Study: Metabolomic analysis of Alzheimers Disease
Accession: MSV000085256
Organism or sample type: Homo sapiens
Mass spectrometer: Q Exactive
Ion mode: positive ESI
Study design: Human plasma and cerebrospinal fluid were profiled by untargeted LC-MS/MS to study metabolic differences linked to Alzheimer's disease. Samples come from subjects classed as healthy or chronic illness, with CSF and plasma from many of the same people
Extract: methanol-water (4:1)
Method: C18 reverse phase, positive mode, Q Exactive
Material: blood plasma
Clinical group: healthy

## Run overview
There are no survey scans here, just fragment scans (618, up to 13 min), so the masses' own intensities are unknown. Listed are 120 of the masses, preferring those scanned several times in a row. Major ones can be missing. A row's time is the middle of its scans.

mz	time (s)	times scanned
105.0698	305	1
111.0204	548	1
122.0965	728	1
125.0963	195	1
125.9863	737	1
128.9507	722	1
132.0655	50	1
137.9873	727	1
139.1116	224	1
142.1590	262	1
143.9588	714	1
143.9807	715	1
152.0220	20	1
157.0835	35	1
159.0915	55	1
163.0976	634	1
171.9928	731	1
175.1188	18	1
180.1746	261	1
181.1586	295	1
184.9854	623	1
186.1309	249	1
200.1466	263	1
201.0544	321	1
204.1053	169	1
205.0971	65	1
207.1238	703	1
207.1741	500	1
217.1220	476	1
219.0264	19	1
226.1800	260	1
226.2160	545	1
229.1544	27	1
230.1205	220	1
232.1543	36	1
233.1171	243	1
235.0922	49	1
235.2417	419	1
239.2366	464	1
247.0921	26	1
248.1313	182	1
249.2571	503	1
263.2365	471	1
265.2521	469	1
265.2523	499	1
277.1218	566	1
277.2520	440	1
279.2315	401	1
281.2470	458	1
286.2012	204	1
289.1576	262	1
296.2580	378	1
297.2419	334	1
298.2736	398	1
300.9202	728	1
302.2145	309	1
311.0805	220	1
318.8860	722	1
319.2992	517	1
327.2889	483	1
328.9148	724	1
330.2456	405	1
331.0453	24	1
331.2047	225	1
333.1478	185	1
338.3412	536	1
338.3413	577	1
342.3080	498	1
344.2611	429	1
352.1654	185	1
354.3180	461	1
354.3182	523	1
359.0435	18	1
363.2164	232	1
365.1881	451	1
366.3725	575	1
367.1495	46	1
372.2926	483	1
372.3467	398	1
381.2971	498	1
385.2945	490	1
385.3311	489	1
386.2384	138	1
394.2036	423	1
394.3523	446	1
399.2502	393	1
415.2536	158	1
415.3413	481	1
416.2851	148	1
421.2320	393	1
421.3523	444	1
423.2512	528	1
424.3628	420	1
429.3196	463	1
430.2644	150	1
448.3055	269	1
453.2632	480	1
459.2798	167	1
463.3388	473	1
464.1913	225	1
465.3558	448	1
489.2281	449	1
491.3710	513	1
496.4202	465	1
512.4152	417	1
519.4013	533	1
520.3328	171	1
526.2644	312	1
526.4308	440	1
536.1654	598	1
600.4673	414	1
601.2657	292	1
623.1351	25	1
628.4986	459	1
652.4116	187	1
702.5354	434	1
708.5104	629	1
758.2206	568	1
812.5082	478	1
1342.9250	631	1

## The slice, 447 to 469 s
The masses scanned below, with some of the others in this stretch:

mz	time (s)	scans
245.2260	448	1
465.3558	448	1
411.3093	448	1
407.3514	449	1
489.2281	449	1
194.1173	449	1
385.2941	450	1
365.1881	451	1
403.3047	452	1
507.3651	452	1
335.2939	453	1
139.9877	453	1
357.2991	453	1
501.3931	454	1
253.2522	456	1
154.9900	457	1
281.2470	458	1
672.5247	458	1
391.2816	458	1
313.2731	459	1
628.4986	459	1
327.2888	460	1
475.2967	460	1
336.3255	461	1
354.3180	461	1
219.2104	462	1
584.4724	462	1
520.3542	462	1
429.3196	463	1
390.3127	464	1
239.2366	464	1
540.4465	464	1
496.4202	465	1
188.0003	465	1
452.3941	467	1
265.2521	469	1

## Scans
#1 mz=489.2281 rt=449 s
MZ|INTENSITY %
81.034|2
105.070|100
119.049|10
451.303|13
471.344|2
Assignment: Low-mass fragments fit 105.070 C8H9+. Tentative formulas, best first: C18H37N2O13+ 0.27; C31H29N4O2+ 0.09. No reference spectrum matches.

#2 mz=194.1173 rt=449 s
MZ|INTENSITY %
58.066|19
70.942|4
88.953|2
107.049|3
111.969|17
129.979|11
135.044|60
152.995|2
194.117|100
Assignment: [M]+ of C11H16NO2; best candidate, uncertain: (4-carboxyphenyl)methyl-trimethylazanium, C[N+](C)(C)Cc1ccc(C(=O)O)cc1.
Peak assignments:
194.117: C11H16NO2+ precursor
135.044: C8H7O2+ (loss of C3H9N)
107.049: C7H7O+ (loss of C4H9NO)
58.066: C3H8N+
Candidates for C11H16NO2 [M]+, with the chance of each:
(4-carboxyphenyl)methyl-trimethylazanium, C[N+](C)(C)Cc1ccc(C(=O)O)cc1 0.57
(3-carboxyphenyl)methyl-trimethylazanium, C[N+](C)(C)Cc1cccc(C(=O)O)c1 0.06
not listed 0.37

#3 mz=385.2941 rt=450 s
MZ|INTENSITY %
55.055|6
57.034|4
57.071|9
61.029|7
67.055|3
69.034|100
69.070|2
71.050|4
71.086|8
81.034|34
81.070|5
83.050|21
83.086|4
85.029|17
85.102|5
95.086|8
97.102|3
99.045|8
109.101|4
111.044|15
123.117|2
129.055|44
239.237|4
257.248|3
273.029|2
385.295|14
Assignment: [M+H-H2O]+ of C22H42O6; a weak lead is Span 40, CCCCCCCCCCCCCCCC(=O)OCC(O)C1OCC(O)C1O or something close to it. Class: Fatty Acyls.
Peak assignments:
385.295: C22H41O5+ precursor
129.055: C6H9O3+
111.044: C6H7O2+
109.101: C8H13+
99.045: C5H7O2+
95.086: C7H11+
85.102: C6H13+
85.029: C4H5O2+
83.086: C6H11+
83.050: C5H7O+
81.070: C6H9+
81.034: C5H5O+
71.086: C5H11+
69.034: C4H5O+
61.029: C2H5O2+
57.071: C4H9+
55.055: C4H7+

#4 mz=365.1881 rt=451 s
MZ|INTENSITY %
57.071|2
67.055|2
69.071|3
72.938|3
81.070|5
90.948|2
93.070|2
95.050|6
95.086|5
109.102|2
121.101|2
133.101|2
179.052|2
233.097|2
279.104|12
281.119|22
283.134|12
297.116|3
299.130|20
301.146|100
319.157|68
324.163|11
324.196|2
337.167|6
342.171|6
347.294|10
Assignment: Low-mass fragments fit 95.086 C7H11+, 95.050 C6H7O+. No confident formula. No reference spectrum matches.

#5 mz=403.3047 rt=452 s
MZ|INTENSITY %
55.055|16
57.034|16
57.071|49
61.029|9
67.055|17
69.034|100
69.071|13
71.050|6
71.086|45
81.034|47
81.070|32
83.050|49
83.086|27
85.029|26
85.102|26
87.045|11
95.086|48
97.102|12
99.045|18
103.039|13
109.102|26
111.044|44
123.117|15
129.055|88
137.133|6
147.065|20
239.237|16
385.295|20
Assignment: Comes out with scan 3, and together they fit one molecule, C22H42O6, as [M+H-H2O]+ there and [M+H]+ here. [M+H]+ of C22H42O6; a weak lead is Span 40, CCCCCCCCCCCCCCCC(=O)OCC(O)C1OCC(O)C1O or something close to it. Class: Fatty Acyls.
Peak assignments:
385.295: C22H41O5+ (loss of H2O)
239.237: C16H31O+
147.065: C6H11O4+
137.133: C10H17+
129.055: C6H9O3+
123.117: C9H15+
111.044: C6H7O2+
109.102: C8H13+
103.039: C4H7O3+
99.045: C5H7O2+
97.102: C7H13+
95.086: C7H11+
87.045: C4H7O2+
85.102: C6H13+
85.029: C4H5O2+
83.086: C6H11+
83.050: C5H7O+
81.070: C6H9+
81.034: C5H5O+
71.086: C5H11+
71.050: C4H7O+
69.071: C5H9+
69.034: C4H5O+
67.055: C5H7+
61.029: C2H5O2+
57.071: C4H9+
57.034: C3H5O+
55.055: C4H7+

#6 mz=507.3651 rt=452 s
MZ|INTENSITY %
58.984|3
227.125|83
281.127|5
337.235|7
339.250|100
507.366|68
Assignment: Tentative formulas, best first: C28H52NaO6+ 0.19. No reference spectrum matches.

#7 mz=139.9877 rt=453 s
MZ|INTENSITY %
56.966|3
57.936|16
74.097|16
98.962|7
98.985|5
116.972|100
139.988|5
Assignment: Reads as inorganic or metal-containing ion.

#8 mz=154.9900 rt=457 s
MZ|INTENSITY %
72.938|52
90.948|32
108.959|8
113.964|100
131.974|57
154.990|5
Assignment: Reads as inorganic or metal-containing ion.

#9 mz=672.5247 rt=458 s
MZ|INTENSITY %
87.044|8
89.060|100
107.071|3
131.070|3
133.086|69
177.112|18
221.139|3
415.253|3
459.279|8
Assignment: Ion C34H74NO11+, likely [M+NH4]+ of C34H70O11; structure open. Class: Organooxygen compounds.
Peak assignments:
177.112: C8H17O4+
133.086: C6H13O3+
89.060: C4H9O2+
87.044: C4H7O2+
Candidates for C34H70O11 [M+NH4]+, with the chance of each:
CCCCCCCCCCCCCCOCCOCCOCCOCCOCCOCCOCCOCCOCCOCCO 0.28
CCCCCCCCCCCCC(C)OCCOCCOCCOCCOCCOCCOCCOCCOCCOCCO (in silico) 0.05
not listed 0.67

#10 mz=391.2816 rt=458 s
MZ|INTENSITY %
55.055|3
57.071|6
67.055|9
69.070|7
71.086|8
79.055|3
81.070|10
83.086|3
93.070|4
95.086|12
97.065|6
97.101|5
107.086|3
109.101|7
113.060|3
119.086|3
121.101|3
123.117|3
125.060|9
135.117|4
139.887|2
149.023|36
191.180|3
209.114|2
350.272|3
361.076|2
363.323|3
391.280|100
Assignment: Low-mass fragments fit 135.117 C10H15+, 125.060 C7H9O2+, 123.117 C9H15+, 121.101 C9H13+, 119.086 C9H11+, 113.060 C6H9O2+, 109.101 C8H13+, 107.086 C8H11+, 97.101 C7H13+, 97.065 C6H9O+, 95.086 C7H11+, 93.070 C7H9+, 83.086 C6H11+, 81.070 C6H9+, 79.055 C6H7+, 71.086 C5H11+, 69.070 C5H9+, 67.055 C5H7+, 57.071 C4H9+. Tentative formulas, best first: C22H40NaO4+ 0.11. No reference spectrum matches.

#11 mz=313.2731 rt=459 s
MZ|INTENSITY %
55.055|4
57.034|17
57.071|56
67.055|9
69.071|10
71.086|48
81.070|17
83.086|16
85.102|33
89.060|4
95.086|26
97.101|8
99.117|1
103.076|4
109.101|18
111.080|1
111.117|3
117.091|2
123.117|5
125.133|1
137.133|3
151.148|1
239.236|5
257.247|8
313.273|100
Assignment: Likely the lipid MG 16:0 (C19H38O4, [M+H-H2O]+).
Peak assignments:
313.273: C19H37O3+ precursor
257.247: C16H33O2+ (loss of C3H4O)
137.133: C10H17+
123.117: C9H15+
111.117: C8H15+
109.101: C8H13+
103.076: C5H11O2+
97.101: C7H13+
95.086: C7H11+
85.102: C6H13+
83.086: C6H11+
81.070: C6H9+
71.086: C5H11+
69.071: C5H9+
67.055: C5H7+
57.071: C4H9+
57.034: C3H5O+
55.055: C4H7+

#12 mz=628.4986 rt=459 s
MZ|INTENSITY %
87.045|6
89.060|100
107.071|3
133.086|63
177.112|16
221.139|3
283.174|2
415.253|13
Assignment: [M+NH4]+ of C32H66O10; a weak lead is CCCCCCCCCCCCCCOCCOCCOCCOCCOCCOCCOCCOCCOCCO or something close to it. Class: Organooxygen compounds.
Peak assignments:
177.112: C8H17O4+
133.086: C6H13O3+
89.060: C4H9O2+
87.045: C4H7O2+

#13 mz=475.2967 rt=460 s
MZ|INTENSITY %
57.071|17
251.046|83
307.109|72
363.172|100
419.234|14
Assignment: [M+H]+ of C28H43O4P; best candidate, uncertain: bis(2,4-ditert-butylphenyl) hydrogen phosphate, CC(C)(C)c1ccc(OP(=O)(O)Oc2ccc(C(C)(C)C)cc2C(C)(C)C)c(C(C)(C)C)c1.
Peak assignments:
419.234: C24H36O4P+ (loss of C4H8)
363.172: C20H28O4P+
307.109: C16H20O4P+
251.046: C12H12O4P+
57.071: C4H9+
Candidates for C28H43O4P [M+H]+, with the chance of each:
bis(2,4-ditert-butylphenyl) hydrogen phosphate, CC(C)(C)c1ccc(OP(=O)(O)Oc2ccc(C(C)(C)C)cc2C(C)(C)C)c(C(C)(C)C)c1 0.59
not listed 0.41

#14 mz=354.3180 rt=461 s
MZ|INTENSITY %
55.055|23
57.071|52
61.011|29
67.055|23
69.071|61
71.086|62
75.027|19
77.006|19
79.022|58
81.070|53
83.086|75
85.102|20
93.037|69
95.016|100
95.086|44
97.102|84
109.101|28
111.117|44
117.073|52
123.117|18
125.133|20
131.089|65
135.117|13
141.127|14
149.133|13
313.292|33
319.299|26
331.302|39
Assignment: Low-mass fragments fit 149.133 C11H17+, 135.117 C10H15+, 125.133 C9H17+, 123.117 C9H15+, 111.117 C8H15+, 109.101 C8H13+, 97.102 C7H13+, 95.086 C7H11+, 85.102 C6H13+, 83.086 C6H11+, 81.070 C6H9+, 71.086 C5H11+, 69.071 C5H9+, 67.055 C5H7+, 57.071 C4H9+. No confident formula. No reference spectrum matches.

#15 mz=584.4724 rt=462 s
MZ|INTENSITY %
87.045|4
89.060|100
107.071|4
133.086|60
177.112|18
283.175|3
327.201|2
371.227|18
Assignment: [M+NH4]+ of C30H62O9; a weak lead is CCCCCCCCCCCCCCOCCOCCOCCOCCOCCOCCOCCOCCO or something close to it. Class: Organooxygen compounds.
Peak assignments:
177.112: C8H17O4+
133.086: C6H13O3+
89.060: C4H9O2+

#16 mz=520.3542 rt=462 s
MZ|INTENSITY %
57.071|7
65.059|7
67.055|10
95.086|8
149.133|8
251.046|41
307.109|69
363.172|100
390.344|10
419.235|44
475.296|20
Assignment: [M+NH4]+ of C30H47O4P; best candidate, uncertain: bis(2,4-ditert-butylphenyl) ethyl phosphate, CCOP(=O)(Oc1ccc(C(C)(C)C)cc1C(C)(C)C)Oc1ccc(C(C)(C)C)cc1C(C)(C)C.
Peak assignments:
419.235: C24H36O4P+
363.172: C20H28O4P+
307.109: C16H20O4P+
149.133: C11H17+
95.086: C7H11+
57.071: C4H9+
Candidates for C30H47O4P [M+NH4]+, with the chance of each:
bis(2,4-ditert-butylphenyl) ethyl phosphate, CCOP(=O)(Oc1ccc(C(C)(C)C)cc1C(C)(C)C)Oc1ccc(C(C)(C)C)cc1C(C)(C)C 0.63
not listed 0.37

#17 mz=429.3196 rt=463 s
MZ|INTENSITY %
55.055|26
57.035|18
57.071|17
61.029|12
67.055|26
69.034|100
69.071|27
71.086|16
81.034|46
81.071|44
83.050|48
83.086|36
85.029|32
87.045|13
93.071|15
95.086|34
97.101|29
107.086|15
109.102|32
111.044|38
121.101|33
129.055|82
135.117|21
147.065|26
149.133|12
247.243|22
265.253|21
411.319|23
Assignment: [M+H]+ of C24H44O6; a weak lead is Sorbitan monooleate, CCCCCCCCC=CCCCCCCCC(=O)OCC(O)C1OCC(O)C1O or something close to it. Class: Fatty Acyls.
Peak assignments:
265.253: C18H33O+
247.243: C18H31+
149.133: C11H17+
147.065: C6H11O4+
135.117: C10H15+
129.055: C6H9O3+
121.101: C9H13+
111.044: C6H7O2+
109.102: C8H13+
107.086: C8H11+
97.101: C7H13+
95.086: C7H11+
93.071: C7H9+
87.045: C4H7O2+
85.029: C4H5O2+
83.086: C6H11+
83.050: C5H7O+
81.071: C6H9+
81.034: C5H5O+
71.086: C5H11+
69.071: C5H9+
69.034: C4H5O+
67.055: C5H7+
61.029: C2H5O2+
57.071: C4H9+
57.035: C3H5O+
55.055: C4H7+

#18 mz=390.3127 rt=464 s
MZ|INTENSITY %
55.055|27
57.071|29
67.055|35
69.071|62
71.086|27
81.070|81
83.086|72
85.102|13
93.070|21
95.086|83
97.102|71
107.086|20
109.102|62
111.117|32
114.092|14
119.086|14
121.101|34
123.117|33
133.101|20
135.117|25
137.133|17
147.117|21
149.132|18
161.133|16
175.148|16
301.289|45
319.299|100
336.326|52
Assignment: Low-mass fragments fit 161.133 C12H17+, 149.132 C11H17+, 147.117 C11H15+, 137.133 C10H17+, 135.117 C10H15+, 133.101 C10H13+, 123.117 C9H15+, 121.101 C9H13+, 119.086 C9H11+, 114.092 C6H12NO+, 111.117 C8H15+, 109.102 C8H13+, 107.086 C8H11+, 97.102 C7H13+, 95.086 C7H11+, 93.070 C7H9+, 85.102 C6H13+, 83.086 C6H11+, 81.070 C6H9+, 71.086 C5H11+, 69.071 C5H9+, 67.055 C5H7+. No confident formula. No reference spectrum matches.

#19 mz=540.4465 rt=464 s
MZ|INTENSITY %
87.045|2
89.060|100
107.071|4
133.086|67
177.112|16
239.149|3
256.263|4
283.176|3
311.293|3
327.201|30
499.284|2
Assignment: [M+NH4]+ of C28H58O8; a weak lead is CCCCCCCCCCCCCCOCCOCCOCCOCCOCCOCCOCCO or something close to it. Class: Organooxygen compounds.
Peak assignments:
327.201: C14H31O8+

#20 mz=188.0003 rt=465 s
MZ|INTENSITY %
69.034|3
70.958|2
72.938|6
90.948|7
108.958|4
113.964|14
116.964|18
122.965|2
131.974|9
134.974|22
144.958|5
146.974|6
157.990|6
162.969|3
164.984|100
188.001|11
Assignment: Reads as inorganic or metal-containing ion.

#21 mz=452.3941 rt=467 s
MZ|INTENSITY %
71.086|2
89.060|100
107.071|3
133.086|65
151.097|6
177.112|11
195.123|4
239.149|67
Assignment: Likely CCCCCCCCCCCCCCOCCOCCOCCOCCOCCO or a close isomer (C24H50O6, [M+NH4]+).
Peak assignments:
239.149: C10H23O6+
151.097: C6H15O4+

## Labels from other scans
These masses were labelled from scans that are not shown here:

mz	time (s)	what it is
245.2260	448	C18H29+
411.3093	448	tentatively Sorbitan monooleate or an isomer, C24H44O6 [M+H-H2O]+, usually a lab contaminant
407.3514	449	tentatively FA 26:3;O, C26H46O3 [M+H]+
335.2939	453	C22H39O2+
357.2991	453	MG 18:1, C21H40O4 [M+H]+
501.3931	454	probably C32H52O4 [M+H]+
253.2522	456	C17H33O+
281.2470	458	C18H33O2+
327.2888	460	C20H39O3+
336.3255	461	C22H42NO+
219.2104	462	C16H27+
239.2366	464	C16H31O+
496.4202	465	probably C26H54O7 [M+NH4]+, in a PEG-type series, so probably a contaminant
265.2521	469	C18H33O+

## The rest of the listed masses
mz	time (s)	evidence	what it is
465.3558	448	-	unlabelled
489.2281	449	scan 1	unlabelled
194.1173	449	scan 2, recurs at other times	tentatively (4-carboxyphenyl)methyl-trimethylazanium, C11H16NO2 [M]+, usually a lab contaminant (perhaps background, or a peak's tail)
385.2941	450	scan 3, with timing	probably [M+H-H2O]+ of the molecule that gives 403.3047 (tentatively Span 40 or an isomer), usually a lab contaminant
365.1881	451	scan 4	unlabelled
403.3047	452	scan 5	tentatively Span 40 or an isomer, C22H42O6 [M+H]+, usually a lab contaminant
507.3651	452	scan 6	unlabelled
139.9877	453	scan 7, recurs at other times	probably an inorganic or metal-containing ion (perhaps background, or a peak's tail)
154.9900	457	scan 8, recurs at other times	probably an inorganic or metal-containing ion (perhaps background, or a peak's tail)
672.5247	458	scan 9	probably C34H70O11 [M+NH4]+, in a PEG-type series, so probably a contaminant
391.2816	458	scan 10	unlabelled
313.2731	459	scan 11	likely MG 16:0, C19H38O4 [M+H-H2O]+
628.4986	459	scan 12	tentatively CCCCCCCCCCCCCCOCCOCCOCCOCCOCCOCCOCCOCCOCCO or an isomer, C32H66O10 [M+NH4]+, usually a lab contaminant
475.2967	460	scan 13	tentatively bis(2,4-ditert-butylphenyl) hydrogen phosphate, C28H43O4P [M+H]+, usually a lab contaminant
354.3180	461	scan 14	unlabelled
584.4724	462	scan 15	tentatively CCCCCCCCCCCCCCOCCOCCOCCOCCOCCOCCOCCOCCO or an isomer, C30H62O9 [M+NH4]+, usually a lab contaminant
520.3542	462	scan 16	tentatively bis(2,4-ditert-butylphenyl) ethyl phosphate, C30H47O4P [M+NH4]+, usually a lab contaminant
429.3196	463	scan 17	tentatively Sorbitan monooleate or an isomer, C24H44O6 [M+H]+, usually a lab contaminant
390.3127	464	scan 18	unlabelled
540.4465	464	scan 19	tentatively CCCCCCCCCCCCCCOCCOCCOCCOCCOCCOCCOCCO or an isomer, C28H58O8 [M+NH4]+, usually a lab contaminant
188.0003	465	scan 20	probably an inorganic or metal-containing ion
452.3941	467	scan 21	likely CCCCCCCCCCCCCCOCCOCCOCCOCCOCCO or an isomer, C24H50O6 [M+NH4]+, usually a lab contaminant

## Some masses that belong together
- At 452 s, 2 masses probably come from one molecule, tentatively Span 40 or an isomer (C22H42O6), usually a lab contaminant: 403.3047 [M+H]+ and 385.2941 [M+H-H2O]+.